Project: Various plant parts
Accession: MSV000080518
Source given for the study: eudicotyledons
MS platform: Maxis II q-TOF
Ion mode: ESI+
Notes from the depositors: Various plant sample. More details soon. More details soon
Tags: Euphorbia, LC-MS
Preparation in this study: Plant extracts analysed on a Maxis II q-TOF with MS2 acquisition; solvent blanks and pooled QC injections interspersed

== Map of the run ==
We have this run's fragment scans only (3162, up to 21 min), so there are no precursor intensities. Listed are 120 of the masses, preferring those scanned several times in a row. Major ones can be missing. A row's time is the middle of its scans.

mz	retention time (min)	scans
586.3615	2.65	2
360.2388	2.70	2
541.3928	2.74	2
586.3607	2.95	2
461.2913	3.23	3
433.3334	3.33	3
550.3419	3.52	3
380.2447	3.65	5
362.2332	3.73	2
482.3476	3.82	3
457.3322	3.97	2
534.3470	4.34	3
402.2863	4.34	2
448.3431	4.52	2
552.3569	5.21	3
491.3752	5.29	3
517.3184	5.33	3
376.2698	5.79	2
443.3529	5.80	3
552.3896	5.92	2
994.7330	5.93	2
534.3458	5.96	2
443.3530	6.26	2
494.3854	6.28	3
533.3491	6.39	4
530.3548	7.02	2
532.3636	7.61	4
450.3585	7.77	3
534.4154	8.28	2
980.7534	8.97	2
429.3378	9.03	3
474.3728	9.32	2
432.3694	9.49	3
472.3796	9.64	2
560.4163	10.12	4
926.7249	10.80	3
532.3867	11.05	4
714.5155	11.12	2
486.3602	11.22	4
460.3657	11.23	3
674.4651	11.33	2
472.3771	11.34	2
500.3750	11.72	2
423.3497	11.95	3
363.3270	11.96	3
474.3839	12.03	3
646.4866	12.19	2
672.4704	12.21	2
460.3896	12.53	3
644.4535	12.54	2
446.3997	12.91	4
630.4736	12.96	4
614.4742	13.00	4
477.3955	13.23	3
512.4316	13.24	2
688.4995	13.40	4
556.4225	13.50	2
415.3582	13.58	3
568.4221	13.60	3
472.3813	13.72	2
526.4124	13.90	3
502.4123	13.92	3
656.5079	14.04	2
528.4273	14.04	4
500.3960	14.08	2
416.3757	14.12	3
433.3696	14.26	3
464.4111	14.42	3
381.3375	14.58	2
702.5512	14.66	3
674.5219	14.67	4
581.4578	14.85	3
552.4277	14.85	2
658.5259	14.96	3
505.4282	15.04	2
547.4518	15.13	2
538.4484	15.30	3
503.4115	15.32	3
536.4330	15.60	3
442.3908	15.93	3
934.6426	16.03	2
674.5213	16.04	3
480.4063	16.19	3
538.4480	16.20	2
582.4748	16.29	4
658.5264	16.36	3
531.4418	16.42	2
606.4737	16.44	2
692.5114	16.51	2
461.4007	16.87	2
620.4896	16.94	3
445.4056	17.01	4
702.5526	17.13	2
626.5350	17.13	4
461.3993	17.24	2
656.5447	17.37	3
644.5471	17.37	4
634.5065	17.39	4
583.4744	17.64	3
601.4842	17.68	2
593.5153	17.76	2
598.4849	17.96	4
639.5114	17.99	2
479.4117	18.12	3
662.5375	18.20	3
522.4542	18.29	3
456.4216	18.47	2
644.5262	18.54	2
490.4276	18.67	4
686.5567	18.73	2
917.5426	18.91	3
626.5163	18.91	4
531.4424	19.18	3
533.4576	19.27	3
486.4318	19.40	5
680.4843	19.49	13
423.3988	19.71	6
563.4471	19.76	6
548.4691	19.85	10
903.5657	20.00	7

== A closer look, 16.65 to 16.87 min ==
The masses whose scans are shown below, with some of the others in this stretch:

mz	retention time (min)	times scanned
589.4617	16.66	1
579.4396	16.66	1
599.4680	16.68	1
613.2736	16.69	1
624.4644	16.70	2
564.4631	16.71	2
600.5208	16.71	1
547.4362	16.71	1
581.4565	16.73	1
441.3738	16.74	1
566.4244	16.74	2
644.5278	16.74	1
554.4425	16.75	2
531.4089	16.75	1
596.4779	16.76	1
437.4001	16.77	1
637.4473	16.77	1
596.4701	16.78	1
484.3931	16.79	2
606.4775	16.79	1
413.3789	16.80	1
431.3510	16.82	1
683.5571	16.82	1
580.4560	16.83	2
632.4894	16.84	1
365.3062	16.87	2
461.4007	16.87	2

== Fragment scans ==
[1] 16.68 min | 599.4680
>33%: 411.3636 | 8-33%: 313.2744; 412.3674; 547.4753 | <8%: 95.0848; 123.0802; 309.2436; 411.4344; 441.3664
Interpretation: Ion C38H63O5+, likely [M+H]+ of C38H62O5; structure open.
Assigned peaks: 309.2436 C19H33O3+ | 313.2744 C19H37O3+ | 411.3636 C29H47O+ loss of C9H16O4
Structure candidates for C38H62O5 [M+H]+, most likely first: CCC(CCC(C)C1CCC2C3C(=O)C=C4CC(OC(=O)CCCCCCCC(=O)O)CCC4(C)C3CCC12C)C(C)C (in silico) (0.13) | CCCCCCCCCCCCC=CC12C(=O)OC3(C)OC4(C)OC(=O)C(=CC1CCCCCCCCCCCC)C4C32 (0.06) | none of these (0.81)

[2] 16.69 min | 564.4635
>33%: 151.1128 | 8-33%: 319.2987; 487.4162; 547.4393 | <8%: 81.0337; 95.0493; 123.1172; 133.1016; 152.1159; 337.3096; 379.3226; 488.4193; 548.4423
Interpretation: Ion C34H62NO5+, likely [M+NH4]+ of C34H58O5; structure open.
Assigned peaks: 81.0337 C5H5O+ | 95.0493 C6H7O+ | 151.1128 C10H15O+ | 319.2987 C22H39O+ | 379.3226 C24H43O3+ loss of C10H19NO2 | 487.4162 C32H55O3+ loss of C2H7NO2 | 547.4393 C34H59O5+ loss of NH3

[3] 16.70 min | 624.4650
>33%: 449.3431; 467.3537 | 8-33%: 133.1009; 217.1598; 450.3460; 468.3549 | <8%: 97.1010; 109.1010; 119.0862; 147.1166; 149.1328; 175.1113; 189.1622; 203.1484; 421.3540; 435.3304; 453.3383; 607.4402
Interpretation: Ion C39H62NO5+, likely [M+NH4]+ of C39H58O5; structure open.
Assigned peaks: 97.1010 C7H13+ | 109.1010 C8H13+ | 119.0862 C9H11+ | 175.1113 C12H15O+ | 217.1598 C15H21O+ | 435.3304 C30H43O2+ loss of C9H19NO3 | 449.3431 C31H45O2+ loss of C8H17NO3 | 453.3383 C30H45O3+ loss of C9H17NO2 | 467.3537 C31H47O3+ loss of C8H15NO2 | 607.4402 C39H59O5+ loss of NH3

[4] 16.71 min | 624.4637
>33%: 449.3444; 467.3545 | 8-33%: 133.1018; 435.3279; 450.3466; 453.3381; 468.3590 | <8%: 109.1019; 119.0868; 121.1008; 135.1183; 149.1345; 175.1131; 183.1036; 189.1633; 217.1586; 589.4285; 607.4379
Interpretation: Ion C39H62NO5+, likely [M+NH4]+ of C39H58O5; structure open.
Assigned peaks: 109.1019 C8H13+ | 119.0868 C9H11+ | 175.1131 C12H15O+ | 217.1586 C15H21O+ | 435.3279 C30H43O2+ loss of C9H19NO3 | 449.3444 C31H45O2+ loss of C8H17NO3 | 453.3381 C30H45O3+ loss of C9H17NO2 | 467.3545 C31H47O3+ loss of C8H15NO2 | 589.4285 C39H57O4+ loss of H2O + NH3 | 607.4379 C39H59O5+ loss of NH3

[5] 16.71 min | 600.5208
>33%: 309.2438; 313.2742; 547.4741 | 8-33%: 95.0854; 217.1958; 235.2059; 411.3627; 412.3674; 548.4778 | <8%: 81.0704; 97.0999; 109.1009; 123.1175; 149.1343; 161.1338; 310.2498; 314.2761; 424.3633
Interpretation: Tentative composition C35H70NO6+.
Assigned peaks: 81.0704 C6H9+ | 95.0854 C7H11+ | 109.1009 C8H13+ | 217.1958 C16H25+ | 235.2059 C16H27O+ | 309.2438 C19H33O3+ | 313.2742 C19H37O3+ | 547.4741 C35H63O4+ loss of 2 H2O + NH3

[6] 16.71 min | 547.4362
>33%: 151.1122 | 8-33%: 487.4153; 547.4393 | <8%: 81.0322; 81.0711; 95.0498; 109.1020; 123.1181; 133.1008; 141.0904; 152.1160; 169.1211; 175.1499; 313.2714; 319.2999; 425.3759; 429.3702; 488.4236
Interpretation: Comes out with scan 2, and the two masses fit one molecule, C34H58O5, as [M+NH4]+ there and [M+H]+ here. The ion is then C34H59O5+.
Assigned peaks: 95.0498 C6H7O+ | 151.1122 C10H15O+ | 319.2999 C22H39O+ | 487.4153 C32H55O3+ loss of C2H4O2 | 547.4393 C34H59O5+ precursor

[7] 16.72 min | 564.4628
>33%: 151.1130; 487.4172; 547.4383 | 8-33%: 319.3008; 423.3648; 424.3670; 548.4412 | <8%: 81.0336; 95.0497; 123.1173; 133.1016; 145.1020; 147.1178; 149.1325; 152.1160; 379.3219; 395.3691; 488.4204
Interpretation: Ion C34H62NO5+, likely [M+NH4]+ of C34H58O5; structure open.
Assigned peaks: 95.0497 C6H7O+ | 151.1130 C10H15O+ | 319.3008 C22H39O+ | 487.4172 C32H55O3+ loss of C2H7NO2 | 547.4383 C34H59O5+ loss of NH3

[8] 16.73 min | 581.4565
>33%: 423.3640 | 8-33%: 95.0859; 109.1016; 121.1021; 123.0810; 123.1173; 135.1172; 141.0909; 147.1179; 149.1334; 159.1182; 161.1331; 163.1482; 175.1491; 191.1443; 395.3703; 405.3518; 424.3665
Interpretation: Tentative composition C38H61O4+.
Assigned peaks: 95.0859 C7H11+ | 109.1016 C8H13+ | 123.0810 C8H11O+ | 141.0909 C8H13O2+ | 191.1443 C13H19O+ | 395.3703 C29H47+ loss of C9H14O4 | 405.3518 C30H45+ loss of C8H16O4 | 423.3640 C30H47O+ loss of C8H14O3

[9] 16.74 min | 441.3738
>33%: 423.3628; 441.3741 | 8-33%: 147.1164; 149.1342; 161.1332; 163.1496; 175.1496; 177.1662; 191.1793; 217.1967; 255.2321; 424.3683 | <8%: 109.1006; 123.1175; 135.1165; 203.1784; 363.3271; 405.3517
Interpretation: Composition C30H49O2+; not identified further.
Assigned peaks: 109.1006 C8H13+ | 191.1793 C14H23+ | 217.1967 C16H25+ | 255.2321 C16H31O2+ loss of C14H18 | 363.3271 C24H43O2+ loss of C6H6 | 405.3517 C30H45+ loss of 2 H2O | 423.3628 C30H47O+ loss of H2O | 441.3741 C30H49O2+ precursor

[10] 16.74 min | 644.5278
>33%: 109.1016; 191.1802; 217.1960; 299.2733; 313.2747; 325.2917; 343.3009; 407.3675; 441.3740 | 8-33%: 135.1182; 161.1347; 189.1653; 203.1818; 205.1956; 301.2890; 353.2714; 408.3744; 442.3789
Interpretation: Ion C40H70NO5+, likely [M+NH4]+ of C40H66O5; structure open.
Assigned peaks: 109.1016 C8H13+ | 189.1653 C14H21+ | 191.1802 C14H23+ | 205.1956 C15H25+ | 217.1960 C16H25+ | 299.2733 C22H35+ | 301.2890 C22H37+ | 313.2747 C19H37O3+ | 325.2917 C24H37+ | 343.3009 C24H39O+ | 353.2714 C21H37O4+ | 407.3675 C30H47+ | 408.3744 C30H48+• | 441.3740 C30H49O2+

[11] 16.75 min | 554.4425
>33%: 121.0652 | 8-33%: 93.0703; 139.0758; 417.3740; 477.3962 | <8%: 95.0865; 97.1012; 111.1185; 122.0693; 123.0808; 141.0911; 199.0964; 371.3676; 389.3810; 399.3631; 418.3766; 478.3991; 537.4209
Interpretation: Ion C32H60NO6+, likely [M+NH4]+ of C32H56O6; structure open.
Assigned peaks: 93.0703 C7H9+ | 95.0865 C7H11+ | 121.0652 C8H9O+ | 123.0808 C8H11O+ | 139.0758 C8H11O2+ | 141.0911 C8H13O2+ | 199.0964 C10H15O4+ | 371.3676 C27H47+ loss of C5H13NO6 | 389.3810 C27H49O+ loss of C5H11NO5 | 417.3740 C28H49O2+ loss of C4H11NO4 | 477.3962 C30H53O4+ loss of C2H7NO2

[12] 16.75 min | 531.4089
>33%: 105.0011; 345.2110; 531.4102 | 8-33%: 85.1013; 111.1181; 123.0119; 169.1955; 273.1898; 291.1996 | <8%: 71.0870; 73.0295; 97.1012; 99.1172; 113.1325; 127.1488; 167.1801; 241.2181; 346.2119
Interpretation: [M+H]+ of C30H58O5S; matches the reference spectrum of CCCCCCCCCCCCOC(=O)CCSCCC(=O)OCCCCCCC(O)CCCCC. Branching and double-bond position are not determined by this spectrum.
Assigned peaks: 73.0295 C3H5O2+ | 85.1013 C6H13+ | 97.1012 C7H13+ | 99.1172 C7H15+ | 105.0011 C3H5O2S+ | 111.1181 C8H15+ | 113.1325 C8H17+ | 123.0119 C3H7O3S+ | 127.1488 C9H19+ | 167.1801 C12H23+ | 169.1955 C12H25+ | 241.2181 C15H29O2+ | 273.1898 C15H29O2S+ | 291.1996 C15H31O3S+ | 345.2110 C18H33O4S+ loss of C12H26O | 531.4102 C30H59O5S+ precursor

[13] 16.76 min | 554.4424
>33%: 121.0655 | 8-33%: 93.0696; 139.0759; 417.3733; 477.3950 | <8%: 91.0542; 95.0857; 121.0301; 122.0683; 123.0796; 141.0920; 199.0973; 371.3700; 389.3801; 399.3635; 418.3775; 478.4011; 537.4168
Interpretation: Ion C32H60NO6+, likely [M+NH4]+ of C32H56O6; structure open.
Assigned peaks: 93.0696 C7H9+ | 121.0655 C8H9O+ | 139.0759 C8H11O2+ | 199.0973 C10H15O4+ | 371.3700 C27H47+ loss of C5H13NO6 | 389.3801 C27H49O+ loss of C5H11NO5 | 417.3733 C28H49O2+ loss of C4H11NO4 | 477.3950 C30H53O4+ loss of C2H7NO2 | 537.4168 C32H57O6+ loss of NH3

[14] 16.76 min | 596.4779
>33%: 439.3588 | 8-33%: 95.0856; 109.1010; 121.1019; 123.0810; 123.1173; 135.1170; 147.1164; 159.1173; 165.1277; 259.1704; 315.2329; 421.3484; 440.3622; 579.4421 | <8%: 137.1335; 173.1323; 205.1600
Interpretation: Fragments with one fitting formula: 137.1335 C10H17+, 109.1010 C8H13+, 95.0856 C7H11+.

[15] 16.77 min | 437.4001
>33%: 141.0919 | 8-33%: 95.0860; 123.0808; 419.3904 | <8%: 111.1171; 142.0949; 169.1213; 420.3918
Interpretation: Precursor ion composition C28H53O3+; no structure assigned.
Assigned peaks: 95.0860 C7H11+ | 123.0808 C8H11O+ | 141.0919 C8H13O2+ | 419.3904 C28H51O2+ loss of H2O

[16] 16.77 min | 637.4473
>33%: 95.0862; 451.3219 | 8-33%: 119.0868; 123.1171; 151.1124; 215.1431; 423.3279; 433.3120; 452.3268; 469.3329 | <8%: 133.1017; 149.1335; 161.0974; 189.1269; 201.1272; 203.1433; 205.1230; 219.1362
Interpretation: Tentative composition C40H61O6+.
Assigned peaks: 95.0862 C7H11+ | 119.0868 C9H11+ | 151.1124 C10H15O+ | 161.0974 C11H13O+ | 189.1269 C13H17O+ | 201.1272 C14H17O+ | 203.1433 C14H19O+ | 205.1230 C13H17O2+ | 215.1431 C15H19O+ | 423.3279 C29H43O2+ | 433.3120 C30H41O2+ | 451.3219 C30H43O3+ loss of C10H18O3 | 469.3329 C30H45O4+ loss of C10H16O2

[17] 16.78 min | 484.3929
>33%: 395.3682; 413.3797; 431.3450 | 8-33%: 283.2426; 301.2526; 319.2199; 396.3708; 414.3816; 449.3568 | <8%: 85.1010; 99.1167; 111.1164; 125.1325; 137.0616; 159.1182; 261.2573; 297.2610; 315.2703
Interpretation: Tentative composition C29H55ClNO2+.
Assigned peaks: 85.1010 C6H13+ | 99.1167 C7H15+ | 111.1164 C8H15+ | 125.1325 C9H17+ | 261.2573 C19H33+ | 431.3450 C29H48Cl+ loss of 2 H2O + NH3 | 449.3568 C29H50ClO+ loss of H2O + NH3

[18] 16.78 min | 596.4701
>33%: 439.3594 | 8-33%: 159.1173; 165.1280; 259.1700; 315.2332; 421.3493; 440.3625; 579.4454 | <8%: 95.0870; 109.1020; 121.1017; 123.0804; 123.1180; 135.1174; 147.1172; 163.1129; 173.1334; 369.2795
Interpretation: Tentative composition C38H62NO4+.
Assigned peaks: 95.0870 C7H11+ | 109.1020 C8H13+ | 123.0804 C8H11O+ | 163.1129 C11H15O+ | 165.1280 C11H17O+ | 173.1334 C13H17+ | 259.1700 C17H23O2+ | 315.2332 C21H31O2+ | 369.2795 C25H37O2+ | 421.3493 C30H45O+ loss of C8H17NO3 | 439.3594 C30H47O2+ loss of C8H15NO2 | 579.4454 C38H59O4+ loss of NH3

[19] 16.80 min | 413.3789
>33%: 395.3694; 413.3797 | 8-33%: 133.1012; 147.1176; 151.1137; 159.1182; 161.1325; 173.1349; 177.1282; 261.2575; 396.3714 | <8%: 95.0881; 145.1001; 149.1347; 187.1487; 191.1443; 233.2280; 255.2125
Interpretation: Composition C29H49O+; not identified further. Class: Steroids and steroid derivatives.
Assigned peaks: 177.1282 C12H17O+ | 187.1487 C14H19+ | 191.1443 C13H19O+ | 233.2280 C17H29+ loss of C12H20O | 255.2125 C19H27+ loss of C10H22O | 261.2575 C19H33+ loss of C10H16O | 395.3694 C29H47+ loss of H2O | 413.3797 C29H49O+ precursor

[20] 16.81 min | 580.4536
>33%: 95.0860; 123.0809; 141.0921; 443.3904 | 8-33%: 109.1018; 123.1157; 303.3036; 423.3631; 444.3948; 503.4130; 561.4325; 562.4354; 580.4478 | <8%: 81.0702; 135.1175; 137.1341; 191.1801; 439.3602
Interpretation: Tentative composition C32H63NNaO6+. Another ion of the same compound would help confirm this.
Assigned peaks: 81.0702 C6H9+ | 95.0860 C7H11+ | 109.1018 C8H13+ | 123.0809 C8H11O+ | 137.1341 C10H17+ | 141.0921 C8H13O2+ | 191.1801 C14H23+ | 423.3631 C30H47O+ | 439.3602 C30H47O2+ | 503.4130 C32H55O4+

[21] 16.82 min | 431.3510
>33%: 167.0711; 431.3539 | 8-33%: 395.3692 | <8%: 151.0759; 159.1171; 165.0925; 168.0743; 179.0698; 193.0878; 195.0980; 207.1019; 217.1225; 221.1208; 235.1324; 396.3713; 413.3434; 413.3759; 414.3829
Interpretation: Ion C28H47O3+, likely [M+H]+ of C28H46O3; structure open.
Assigned peaks: 151.0759 C9H11O2+ | 165.0925 C10H13O2+ | 167.0711 C9H11O3+ | 179.0698 C10H11O3+ | 193.0878 C11H13O3+ | 207.1019 C12H15O3+ | 217.1225 C14H17O2+ | 235.1324 C14H19O3+ loss of C14H28 | 413.3434 C28H45O2+ loss of H2O | 431.3539 C28H47O3+ precursor
Structure candidates for C28H46O3 [M+H]+, most likely first: CC(=CCC1=C(O)C(C)=C(C)C(=O)C1=O)CCCC(C)CCCC(C)CCCC(C)C (0.25) | CC1=C(C)C2=C(CCC(C)(CCCC(C)CCCC(C)CCCC(C)C)O2)C(=O)C1=O (0.19) | 2-hexadecyl-2,7,8-trimethyl-3,4-dihydrochromene-5,6-dione, CCCCCCCCCCCCCCCCC1(C)CCC2=C(O1)C(C)=C(C)C(=O)C2=O (0.03) | none of these (0.53)

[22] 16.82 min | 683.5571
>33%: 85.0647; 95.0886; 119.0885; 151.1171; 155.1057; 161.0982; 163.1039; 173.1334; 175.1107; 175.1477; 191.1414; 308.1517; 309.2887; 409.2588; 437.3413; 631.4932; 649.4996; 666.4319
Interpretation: Fragments with one fitting formula: 173.1334 C13H17+.

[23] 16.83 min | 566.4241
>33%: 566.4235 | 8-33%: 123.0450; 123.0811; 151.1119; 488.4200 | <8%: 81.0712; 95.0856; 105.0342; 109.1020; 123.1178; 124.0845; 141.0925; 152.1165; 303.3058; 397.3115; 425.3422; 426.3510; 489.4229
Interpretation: Fragments with one fitting formula: 141.0925 C8H13O2+, 123.0450 C7H7O2+, 109.1020 C8H13+, 95.0856 C7H11+, 81.0712 C6H9+.

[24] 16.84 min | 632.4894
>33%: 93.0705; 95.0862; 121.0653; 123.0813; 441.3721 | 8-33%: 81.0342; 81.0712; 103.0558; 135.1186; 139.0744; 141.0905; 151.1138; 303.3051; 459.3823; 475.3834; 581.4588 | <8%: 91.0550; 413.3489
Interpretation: Ion C38H66NO6+, likely [M+NH4]+ of C38H62O6; structure open.
Assigned peaks: 81.0342 C5H5O+ | 81.0712 C6H9+ | 91.0550 C7H7+ | 93.0705 C7H9+ | 95.0862 C7H11+ | 121.0653 C8H9O+ | 123.0813 C8H11O+ | 141.0905 C8H13O2+ | 303.3051 C22H39+ | 441.3721 C30H49O2+ loss of C8H17NO4 | 459.3823 C30H51O3+ loss of C8H15NO3

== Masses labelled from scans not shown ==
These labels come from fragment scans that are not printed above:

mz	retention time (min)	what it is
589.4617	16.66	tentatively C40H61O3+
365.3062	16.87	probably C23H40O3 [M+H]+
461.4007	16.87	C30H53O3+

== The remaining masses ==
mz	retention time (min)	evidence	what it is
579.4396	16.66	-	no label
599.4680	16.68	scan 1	probably C38H62O5 [M+H]+
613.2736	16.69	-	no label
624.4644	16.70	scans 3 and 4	probably C39H58O5 [M+NH4]+
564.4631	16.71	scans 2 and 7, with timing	probably [M+NH4]+ of the molecule that gives 547.4362 (C34H58O5)
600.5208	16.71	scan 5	tentatively C35H70NO6+
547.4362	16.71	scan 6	probably C34H58O5 [M+H]+
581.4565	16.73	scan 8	tentatively C38H61O4+
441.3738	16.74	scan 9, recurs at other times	C30H49O2+ (perhaps background, or a peak's tail)
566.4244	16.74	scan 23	no label
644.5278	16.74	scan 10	probably C40H66O5 [M+NH4]+
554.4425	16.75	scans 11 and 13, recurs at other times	probably C32H56O6 [M+NH4]+ (perhaps background, or a peak's tail)
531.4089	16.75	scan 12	putatively CCCCCCCCCCCCOC(=O)CCSCCC(=O)OCCCCCCC(O)CCCCC or an isomer, C30H58O5S [M+H]+, usually a lab contaminant
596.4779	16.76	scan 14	no label
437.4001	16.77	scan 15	C28H53O3+
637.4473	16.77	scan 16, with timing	tentatively C40H61O6+, though it may just be [M+Na]+ of the molecule that gives 632.4894 (C38H62O6)
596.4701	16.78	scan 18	tentatively C38H62NO4+
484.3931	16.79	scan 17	tentatively C29H55ClNO2+
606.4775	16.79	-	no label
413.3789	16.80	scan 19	C29H49O+
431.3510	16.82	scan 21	probably C28H46O3 [M+H]+
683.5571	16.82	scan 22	no label
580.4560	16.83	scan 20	tentatively C32H63NNaO6+
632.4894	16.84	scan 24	probably C38H62O6 [M+NH4]+

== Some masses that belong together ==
- At 16.71 min, 2 masses probably come from one molecule, C34H58O5: 547.4362 [M+H]+ and 564.4631 [M+NH4]+.